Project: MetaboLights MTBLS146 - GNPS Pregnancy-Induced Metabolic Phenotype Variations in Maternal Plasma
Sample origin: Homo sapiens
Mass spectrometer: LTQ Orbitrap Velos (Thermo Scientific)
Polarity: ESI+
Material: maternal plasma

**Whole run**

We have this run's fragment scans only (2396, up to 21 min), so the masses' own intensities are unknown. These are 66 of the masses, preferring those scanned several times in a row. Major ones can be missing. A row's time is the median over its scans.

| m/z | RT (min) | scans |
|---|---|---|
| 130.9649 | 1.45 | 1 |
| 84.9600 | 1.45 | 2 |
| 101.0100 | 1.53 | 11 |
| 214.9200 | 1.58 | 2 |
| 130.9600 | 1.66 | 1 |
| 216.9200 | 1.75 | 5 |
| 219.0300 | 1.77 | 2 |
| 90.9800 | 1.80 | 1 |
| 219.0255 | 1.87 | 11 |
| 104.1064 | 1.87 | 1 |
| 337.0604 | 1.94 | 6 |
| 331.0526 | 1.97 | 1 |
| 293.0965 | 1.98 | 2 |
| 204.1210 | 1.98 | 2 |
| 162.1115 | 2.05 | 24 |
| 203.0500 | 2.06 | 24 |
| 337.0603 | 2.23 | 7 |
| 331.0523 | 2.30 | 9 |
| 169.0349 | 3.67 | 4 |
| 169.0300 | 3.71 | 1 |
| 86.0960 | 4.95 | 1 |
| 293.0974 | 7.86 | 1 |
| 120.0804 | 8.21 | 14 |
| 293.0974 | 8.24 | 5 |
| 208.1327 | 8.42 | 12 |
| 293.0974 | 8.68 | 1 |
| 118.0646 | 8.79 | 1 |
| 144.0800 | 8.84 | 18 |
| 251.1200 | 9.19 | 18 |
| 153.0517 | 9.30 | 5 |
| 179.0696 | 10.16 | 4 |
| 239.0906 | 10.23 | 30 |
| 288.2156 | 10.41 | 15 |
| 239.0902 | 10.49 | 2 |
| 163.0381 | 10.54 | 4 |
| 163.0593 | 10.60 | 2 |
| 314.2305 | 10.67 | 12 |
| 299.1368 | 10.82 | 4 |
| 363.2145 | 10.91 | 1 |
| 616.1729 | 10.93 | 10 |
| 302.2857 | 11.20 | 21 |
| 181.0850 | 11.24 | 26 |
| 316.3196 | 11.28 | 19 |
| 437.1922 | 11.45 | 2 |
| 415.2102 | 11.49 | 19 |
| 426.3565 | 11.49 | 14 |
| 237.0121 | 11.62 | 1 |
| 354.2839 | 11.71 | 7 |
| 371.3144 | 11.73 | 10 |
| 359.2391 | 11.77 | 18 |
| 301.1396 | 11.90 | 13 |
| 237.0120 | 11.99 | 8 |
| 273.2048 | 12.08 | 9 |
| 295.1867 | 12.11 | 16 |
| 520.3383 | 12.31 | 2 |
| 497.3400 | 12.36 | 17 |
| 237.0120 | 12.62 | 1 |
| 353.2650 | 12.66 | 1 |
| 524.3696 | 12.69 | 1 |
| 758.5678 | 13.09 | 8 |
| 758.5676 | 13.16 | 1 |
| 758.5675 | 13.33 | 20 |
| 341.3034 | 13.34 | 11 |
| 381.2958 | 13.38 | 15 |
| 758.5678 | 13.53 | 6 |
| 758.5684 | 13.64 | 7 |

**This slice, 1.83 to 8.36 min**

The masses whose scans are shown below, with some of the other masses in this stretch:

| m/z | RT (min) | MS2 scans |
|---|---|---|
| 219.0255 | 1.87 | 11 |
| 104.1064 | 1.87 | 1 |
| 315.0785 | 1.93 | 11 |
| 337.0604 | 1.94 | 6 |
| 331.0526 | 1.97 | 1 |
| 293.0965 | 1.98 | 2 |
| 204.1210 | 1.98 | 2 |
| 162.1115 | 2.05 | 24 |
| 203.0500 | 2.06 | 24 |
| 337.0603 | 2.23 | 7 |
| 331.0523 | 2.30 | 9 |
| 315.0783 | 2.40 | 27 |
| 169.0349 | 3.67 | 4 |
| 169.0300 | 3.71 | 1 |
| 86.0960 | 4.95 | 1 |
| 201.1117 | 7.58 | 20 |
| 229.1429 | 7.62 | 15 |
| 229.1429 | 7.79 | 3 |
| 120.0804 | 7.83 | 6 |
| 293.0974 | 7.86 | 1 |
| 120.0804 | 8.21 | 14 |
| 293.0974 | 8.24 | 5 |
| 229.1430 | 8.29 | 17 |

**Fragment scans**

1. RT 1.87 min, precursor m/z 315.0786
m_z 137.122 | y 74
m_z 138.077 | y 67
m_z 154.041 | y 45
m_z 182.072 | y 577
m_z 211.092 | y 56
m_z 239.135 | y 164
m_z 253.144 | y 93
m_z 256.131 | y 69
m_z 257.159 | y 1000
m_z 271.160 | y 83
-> Ion formula probably C10H16N2NaO8+. A better scan would help confirm this. Some main peaks are unassigned, so the spectrum may be mixed.

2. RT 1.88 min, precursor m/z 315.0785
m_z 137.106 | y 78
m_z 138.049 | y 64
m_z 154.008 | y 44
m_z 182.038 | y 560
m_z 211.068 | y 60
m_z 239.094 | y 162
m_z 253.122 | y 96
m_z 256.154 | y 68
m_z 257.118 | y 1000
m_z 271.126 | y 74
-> Ion formula probably C10H16N2NaO8+. A better scan would help confirm this. Some main peaks are unassigned, so the spectrum may be mixed.

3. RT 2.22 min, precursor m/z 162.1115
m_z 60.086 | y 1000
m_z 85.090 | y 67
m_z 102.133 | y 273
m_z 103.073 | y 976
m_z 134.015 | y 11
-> Ion formula probably C7H16NO3+. A better scan would help confirm this. Some main peaks are unassigned, so the spectrum may be mixed.

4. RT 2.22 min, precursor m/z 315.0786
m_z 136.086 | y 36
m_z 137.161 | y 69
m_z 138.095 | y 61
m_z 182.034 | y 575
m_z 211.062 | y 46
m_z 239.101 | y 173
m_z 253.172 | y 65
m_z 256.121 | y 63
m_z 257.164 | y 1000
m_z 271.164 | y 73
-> Ion formula probably C10H16N2NaO8+. A better scan would help confirm this. Some main peaks are unassigned, so the spectrum may be mixed.

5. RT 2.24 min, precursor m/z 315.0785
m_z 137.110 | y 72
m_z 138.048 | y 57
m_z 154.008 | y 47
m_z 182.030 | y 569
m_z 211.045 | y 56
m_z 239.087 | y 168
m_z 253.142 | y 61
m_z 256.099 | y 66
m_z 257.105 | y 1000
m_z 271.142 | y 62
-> Ion formula probably C10H16N2NaO8+. A better scan would help confirm this. Some main peaks are unassigned, so the spectrum may be mixed.

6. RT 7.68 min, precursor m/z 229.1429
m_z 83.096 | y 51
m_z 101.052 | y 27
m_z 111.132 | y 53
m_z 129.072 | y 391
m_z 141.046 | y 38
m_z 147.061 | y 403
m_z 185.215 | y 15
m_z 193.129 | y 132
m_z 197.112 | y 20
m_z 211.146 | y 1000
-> The ion is C12H21O4+. A better scan would help confirm this. Some main peaks are unassigned, so the spectrum may be mixed.

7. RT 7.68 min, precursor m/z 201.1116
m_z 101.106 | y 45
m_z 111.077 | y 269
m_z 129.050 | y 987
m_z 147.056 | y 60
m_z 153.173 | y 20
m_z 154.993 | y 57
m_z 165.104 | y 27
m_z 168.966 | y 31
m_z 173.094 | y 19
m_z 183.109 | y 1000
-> Ion formula probably C10H17O4+. A better scan would help confirm this. Some main peaks are unassigned, so the spectrum may be mixed.

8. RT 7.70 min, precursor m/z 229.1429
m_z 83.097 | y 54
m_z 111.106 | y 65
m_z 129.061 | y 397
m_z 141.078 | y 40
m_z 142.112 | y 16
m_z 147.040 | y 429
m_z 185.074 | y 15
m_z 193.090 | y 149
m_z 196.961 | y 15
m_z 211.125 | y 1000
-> Ion formula probably C12H21O4+. A better scan would help confirm this. Some main peaks are unassigned, so the spectrum may be mixed.

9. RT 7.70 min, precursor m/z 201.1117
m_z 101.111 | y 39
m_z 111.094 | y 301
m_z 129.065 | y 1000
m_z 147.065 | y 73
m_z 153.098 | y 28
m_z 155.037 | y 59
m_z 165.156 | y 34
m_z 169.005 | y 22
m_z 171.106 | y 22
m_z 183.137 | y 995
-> Ion formula probably C10H17O4+. A better scan would help confirm this. Some main peaks are unassigned, so the spectrum may be mixed.

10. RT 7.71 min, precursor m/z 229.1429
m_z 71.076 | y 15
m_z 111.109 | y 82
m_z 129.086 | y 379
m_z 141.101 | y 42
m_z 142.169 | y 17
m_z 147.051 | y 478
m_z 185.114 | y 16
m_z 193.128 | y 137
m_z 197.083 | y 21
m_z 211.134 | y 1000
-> Ion formula probably C12H21O4+. A better scan would help confirm this.
Peak assignments:
- m/z 211.134 C12H19O3+ (loss of H2O)

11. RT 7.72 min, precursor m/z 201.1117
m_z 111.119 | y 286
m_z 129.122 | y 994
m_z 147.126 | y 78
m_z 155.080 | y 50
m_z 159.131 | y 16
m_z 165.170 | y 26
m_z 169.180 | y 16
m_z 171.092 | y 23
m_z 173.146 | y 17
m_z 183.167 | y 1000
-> Ion formula probably C10H17O4+. A better scan would help confirm this. Some main peaks are unassigned, so the spectrum may be mixed.

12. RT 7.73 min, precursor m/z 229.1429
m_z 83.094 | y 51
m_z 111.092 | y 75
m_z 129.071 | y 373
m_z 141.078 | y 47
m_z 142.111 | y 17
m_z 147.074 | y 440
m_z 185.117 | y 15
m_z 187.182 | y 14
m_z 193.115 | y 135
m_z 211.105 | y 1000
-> Ion formula probably C12H21O4+. A better scan would help confirm this. Some main peaks are unassigned, so the spectrum may be mixed.

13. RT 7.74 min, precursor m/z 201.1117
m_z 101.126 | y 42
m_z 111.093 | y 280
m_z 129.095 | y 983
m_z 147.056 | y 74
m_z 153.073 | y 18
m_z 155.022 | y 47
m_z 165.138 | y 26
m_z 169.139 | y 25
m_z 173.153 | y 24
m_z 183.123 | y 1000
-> Ion formula probably C10H17O4+. A better scan would help confirm this. Some main peaks are unassigned, so the spectrum may be mixed.

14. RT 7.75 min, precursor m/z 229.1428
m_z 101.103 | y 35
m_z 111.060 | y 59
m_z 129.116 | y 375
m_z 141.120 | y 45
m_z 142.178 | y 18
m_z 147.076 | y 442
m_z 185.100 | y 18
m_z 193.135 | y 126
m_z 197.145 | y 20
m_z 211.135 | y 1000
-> Ion formula probably C12H21O4+. A better scan would help confirm this.
Peak assignments:
- m/z 211.135 C12H19O3+ (loss of H2O)

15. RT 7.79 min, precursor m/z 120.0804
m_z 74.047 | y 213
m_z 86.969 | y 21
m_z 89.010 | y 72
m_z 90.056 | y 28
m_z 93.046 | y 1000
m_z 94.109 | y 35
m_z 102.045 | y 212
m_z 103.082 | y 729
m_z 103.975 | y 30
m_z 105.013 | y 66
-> Ion formula probably C8H10N+. A better scan would help confirm this. Some main peaks are unassigned, so the spectrum may be mixed.

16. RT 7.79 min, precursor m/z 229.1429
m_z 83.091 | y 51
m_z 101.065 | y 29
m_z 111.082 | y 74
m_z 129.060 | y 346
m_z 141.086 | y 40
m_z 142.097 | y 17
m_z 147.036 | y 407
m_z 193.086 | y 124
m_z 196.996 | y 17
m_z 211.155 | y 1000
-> Ion formula probably C12H21O4+. A better scan would help confirm this. Some main peaks are unassigned, so the spectrum may be mixed.

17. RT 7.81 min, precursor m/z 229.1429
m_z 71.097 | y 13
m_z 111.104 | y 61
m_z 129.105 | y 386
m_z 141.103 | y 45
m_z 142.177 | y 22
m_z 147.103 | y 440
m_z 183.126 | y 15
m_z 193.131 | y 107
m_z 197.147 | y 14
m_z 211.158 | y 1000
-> Ion formula probably C12H21O4+. A better scan would help confirm this. Some main peaks are unassigned, so the spectrum may be mixed.

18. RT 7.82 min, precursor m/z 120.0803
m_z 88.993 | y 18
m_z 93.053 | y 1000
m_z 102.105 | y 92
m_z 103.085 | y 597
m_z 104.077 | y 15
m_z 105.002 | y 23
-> Ion formula probably C8H10N+. A better scan would help confirm this. Some main peaks are unassigned, so the spectrum may be mixed.

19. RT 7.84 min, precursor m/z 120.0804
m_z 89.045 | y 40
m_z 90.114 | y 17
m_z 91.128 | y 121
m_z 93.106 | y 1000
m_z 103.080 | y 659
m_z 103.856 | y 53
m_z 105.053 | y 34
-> Ion formula probably C8H10N+. A better scan would help confirm this. Some main peaks are unassigned, so the spectrum may be mixed.

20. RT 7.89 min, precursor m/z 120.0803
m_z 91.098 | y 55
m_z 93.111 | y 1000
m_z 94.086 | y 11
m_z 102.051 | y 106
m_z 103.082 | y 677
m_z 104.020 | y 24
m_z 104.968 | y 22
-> Ion formula probably C8H10N+. A better scan would help confirm this. Some main peaks are unassigned, so the spectrum may be mixed.

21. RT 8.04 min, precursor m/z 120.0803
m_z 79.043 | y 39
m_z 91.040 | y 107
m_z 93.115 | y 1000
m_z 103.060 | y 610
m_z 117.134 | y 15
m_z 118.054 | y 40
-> Ion formula probably C8H10N+. A better scan would help confirm this. Some main peaks are unassigned, so the spectrum may be mixed.

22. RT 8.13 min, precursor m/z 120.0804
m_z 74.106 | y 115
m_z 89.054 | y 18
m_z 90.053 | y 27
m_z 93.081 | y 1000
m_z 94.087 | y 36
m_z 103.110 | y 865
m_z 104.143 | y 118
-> Ion formula probably C8H10N+. A better scan would help confirm this. Some main peaks are unassigned, so the spectrum may be mixed.

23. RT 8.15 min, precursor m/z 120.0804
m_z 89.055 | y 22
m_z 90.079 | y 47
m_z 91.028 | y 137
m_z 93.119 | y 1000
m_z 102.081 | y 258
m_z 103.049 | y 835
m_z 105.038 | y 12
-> Ion formula probably C8H10N+. A better scan would help confirm this. Some main peaks are unassigned, so the spectrum may be mixed.

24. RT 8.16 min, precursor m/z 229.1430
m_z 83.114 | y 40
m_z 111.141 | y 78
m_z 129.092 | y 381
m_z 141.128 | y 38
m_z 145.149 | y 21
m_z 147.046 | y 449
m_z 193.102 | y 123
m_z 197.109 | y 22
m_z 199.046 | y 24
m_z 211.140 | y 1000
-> The ion is C12H21O4+. A better scan would help confirm this. Some main peaks are unassigned, so the spectrum may be mixed.

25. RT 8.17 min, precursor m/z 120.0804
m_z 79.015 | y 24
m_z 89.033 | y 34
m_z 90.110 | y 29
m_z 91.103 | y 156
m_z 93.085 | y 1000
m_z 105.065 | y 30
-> Ion formula probably C8H10N+. A better scan would help confirm this. Some main peaks are unassigned, so the spectrum may be mixed.

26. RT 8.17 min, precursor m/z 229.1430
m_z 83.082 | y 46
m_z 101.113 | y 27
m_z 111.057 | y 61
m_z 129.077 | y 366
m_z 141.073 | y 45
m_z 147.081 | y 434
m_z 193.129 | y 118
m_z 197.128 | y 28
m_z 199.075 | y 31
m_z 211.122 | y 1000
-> Ion formula probably C12H21O4+. A better scan would help confirm this. Some main peaks are unassigned, so the spectrum may be mixed.

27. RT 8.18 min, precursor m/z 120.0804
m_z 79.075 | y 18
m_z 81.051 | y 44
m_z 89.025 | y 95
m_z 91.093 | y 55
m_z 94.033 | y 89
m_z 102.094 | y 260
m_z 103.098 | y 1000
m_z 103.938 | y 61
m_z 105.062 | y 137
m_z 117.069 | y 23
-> Ion formula probably C8H10N+. A better scan would help confirm this. Some main peaks are unassigned, so the spectrum may be mixed.

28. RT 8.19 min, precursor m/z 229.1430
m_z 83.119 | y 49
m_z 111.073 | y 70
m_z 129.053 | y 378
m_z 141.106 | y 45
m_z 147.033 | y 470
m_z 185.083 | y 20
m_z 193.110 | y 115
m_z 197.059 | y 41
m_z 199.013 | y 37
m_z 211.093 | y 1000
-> Ion formula probably C12H21O4+. A better scan would help confirm this. Some main peaks are unassigned, so the spectrum may be mixed.

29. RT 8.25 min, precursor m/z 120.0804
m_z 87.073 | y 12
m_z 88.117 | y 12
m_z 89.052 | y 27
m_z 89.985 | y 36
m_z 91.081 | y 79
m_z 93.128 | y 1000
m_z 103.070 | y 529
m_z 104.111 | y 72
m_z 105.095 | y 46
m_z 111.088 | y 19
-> Ion formula probably C8H10N+. A better scan would help confirm this. Some main peaks are unassigned, so the spectrum may be mixed.

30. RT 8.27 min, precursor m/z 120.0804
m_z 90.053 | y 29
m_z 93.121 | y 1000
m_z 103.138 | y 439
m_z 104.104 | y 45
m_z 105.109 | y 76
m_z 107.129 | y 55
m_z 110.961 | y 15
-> Ion formula probably C8H10N+. A better scan would help confirm this. Some main peaks are unassigned, so the spectrum may be mixed.

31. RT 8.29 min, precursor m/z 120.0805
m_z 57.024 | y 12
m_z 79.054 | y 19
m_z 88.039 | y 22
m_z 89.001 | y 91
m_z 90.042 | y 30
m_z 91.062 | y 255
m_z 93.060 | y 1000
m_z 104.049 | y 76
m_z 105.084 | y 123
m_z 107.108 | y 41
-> Ion formula probably C8H10N+. A better scan would help confirm this. Some main peaks are unassigned, so the spectrum may be mixed.

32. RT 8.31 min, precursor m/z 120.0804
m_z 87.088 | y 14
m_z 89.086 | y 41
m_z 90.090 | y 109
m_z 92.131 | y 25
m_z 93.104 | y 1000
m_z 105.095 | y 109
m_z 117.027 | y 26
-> Ion formula probably C8H10N+. A better scan would help confirm this. Some main peaks are unassigned, so the spectrum may be mixed.

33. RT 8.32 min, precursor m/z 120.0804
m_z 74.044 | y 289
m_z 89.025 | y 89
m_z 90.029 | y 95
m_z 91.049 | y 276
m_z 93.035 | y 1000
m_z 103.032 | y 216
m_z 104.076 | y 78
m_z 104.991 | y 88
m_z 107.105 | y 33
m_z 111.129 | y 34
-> Ion formula probably C8H10N+. A better scan would help confirm this. Some main peaks are unassigned, so the spectrum may be mixed.

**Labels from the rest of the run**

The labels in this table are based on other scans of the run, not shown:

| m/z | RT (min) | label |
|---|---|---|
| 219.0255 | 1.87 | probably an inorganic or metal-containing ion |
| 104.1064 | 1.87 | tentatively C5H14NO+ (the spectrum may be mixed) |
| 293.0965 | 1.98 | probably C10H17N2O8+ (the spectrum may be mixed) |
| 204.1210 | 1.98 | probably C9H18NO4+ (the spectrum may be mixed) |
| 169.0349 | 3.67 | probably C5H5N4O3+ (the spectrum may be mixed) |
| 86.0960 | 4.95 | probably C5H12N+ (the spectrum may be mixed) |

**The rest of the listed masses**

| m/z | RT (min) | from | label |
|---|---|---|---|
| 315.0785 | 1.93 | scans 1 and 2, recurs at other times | tentatively C10H16N2NaO8+ (the spectrum may be mixed) (perhaps background, or a peak's tail) |
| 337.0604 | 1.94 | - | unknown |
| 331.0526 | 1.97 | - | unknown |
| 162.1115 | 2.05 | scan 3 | tentatively C7H16NO3+ (the spectrum may be mixed) |
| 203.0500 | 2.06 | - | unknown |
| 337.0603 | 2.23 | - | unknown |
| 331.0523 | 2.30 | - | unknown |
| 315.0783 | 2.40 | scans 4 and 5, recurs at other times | tentatively C10H16N2NaO8+ (the spectrum may be mixed) (perhaps background, or a peak's tail) |
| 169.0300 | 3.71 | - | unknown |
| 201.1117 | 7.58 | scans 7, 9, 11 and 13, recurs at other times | tentatively C10H17O4+ (the spectrum may be mixed) (perhaps background, or a peak's tail) |
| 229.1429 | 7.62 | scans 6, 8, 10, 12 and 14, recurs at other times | probably C12H21O4+ (the spectrum may be mixed) (perhaps background, or a peak's tail) |
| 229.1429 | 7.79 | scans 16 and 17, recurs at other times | tentatively C12H21O4+ (the spectrum may be mixed) (perhaps background, or a peak's tail) |
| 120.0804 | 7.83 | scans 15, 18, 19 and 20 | tentatively C8H10N+ (the spectrum may be mixed) |
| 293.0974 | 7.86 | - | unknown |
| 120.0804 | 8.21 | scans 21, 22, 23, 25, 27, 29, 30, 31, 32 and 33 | tentatively C8H10N+ (the spectrum may be mixed) |
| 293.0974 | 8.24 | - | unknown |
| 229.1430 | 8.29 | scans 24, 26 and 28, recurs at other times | probably C12H21O4+ (the spectrum may be mixed) (perhaps background, or a peak's tail) |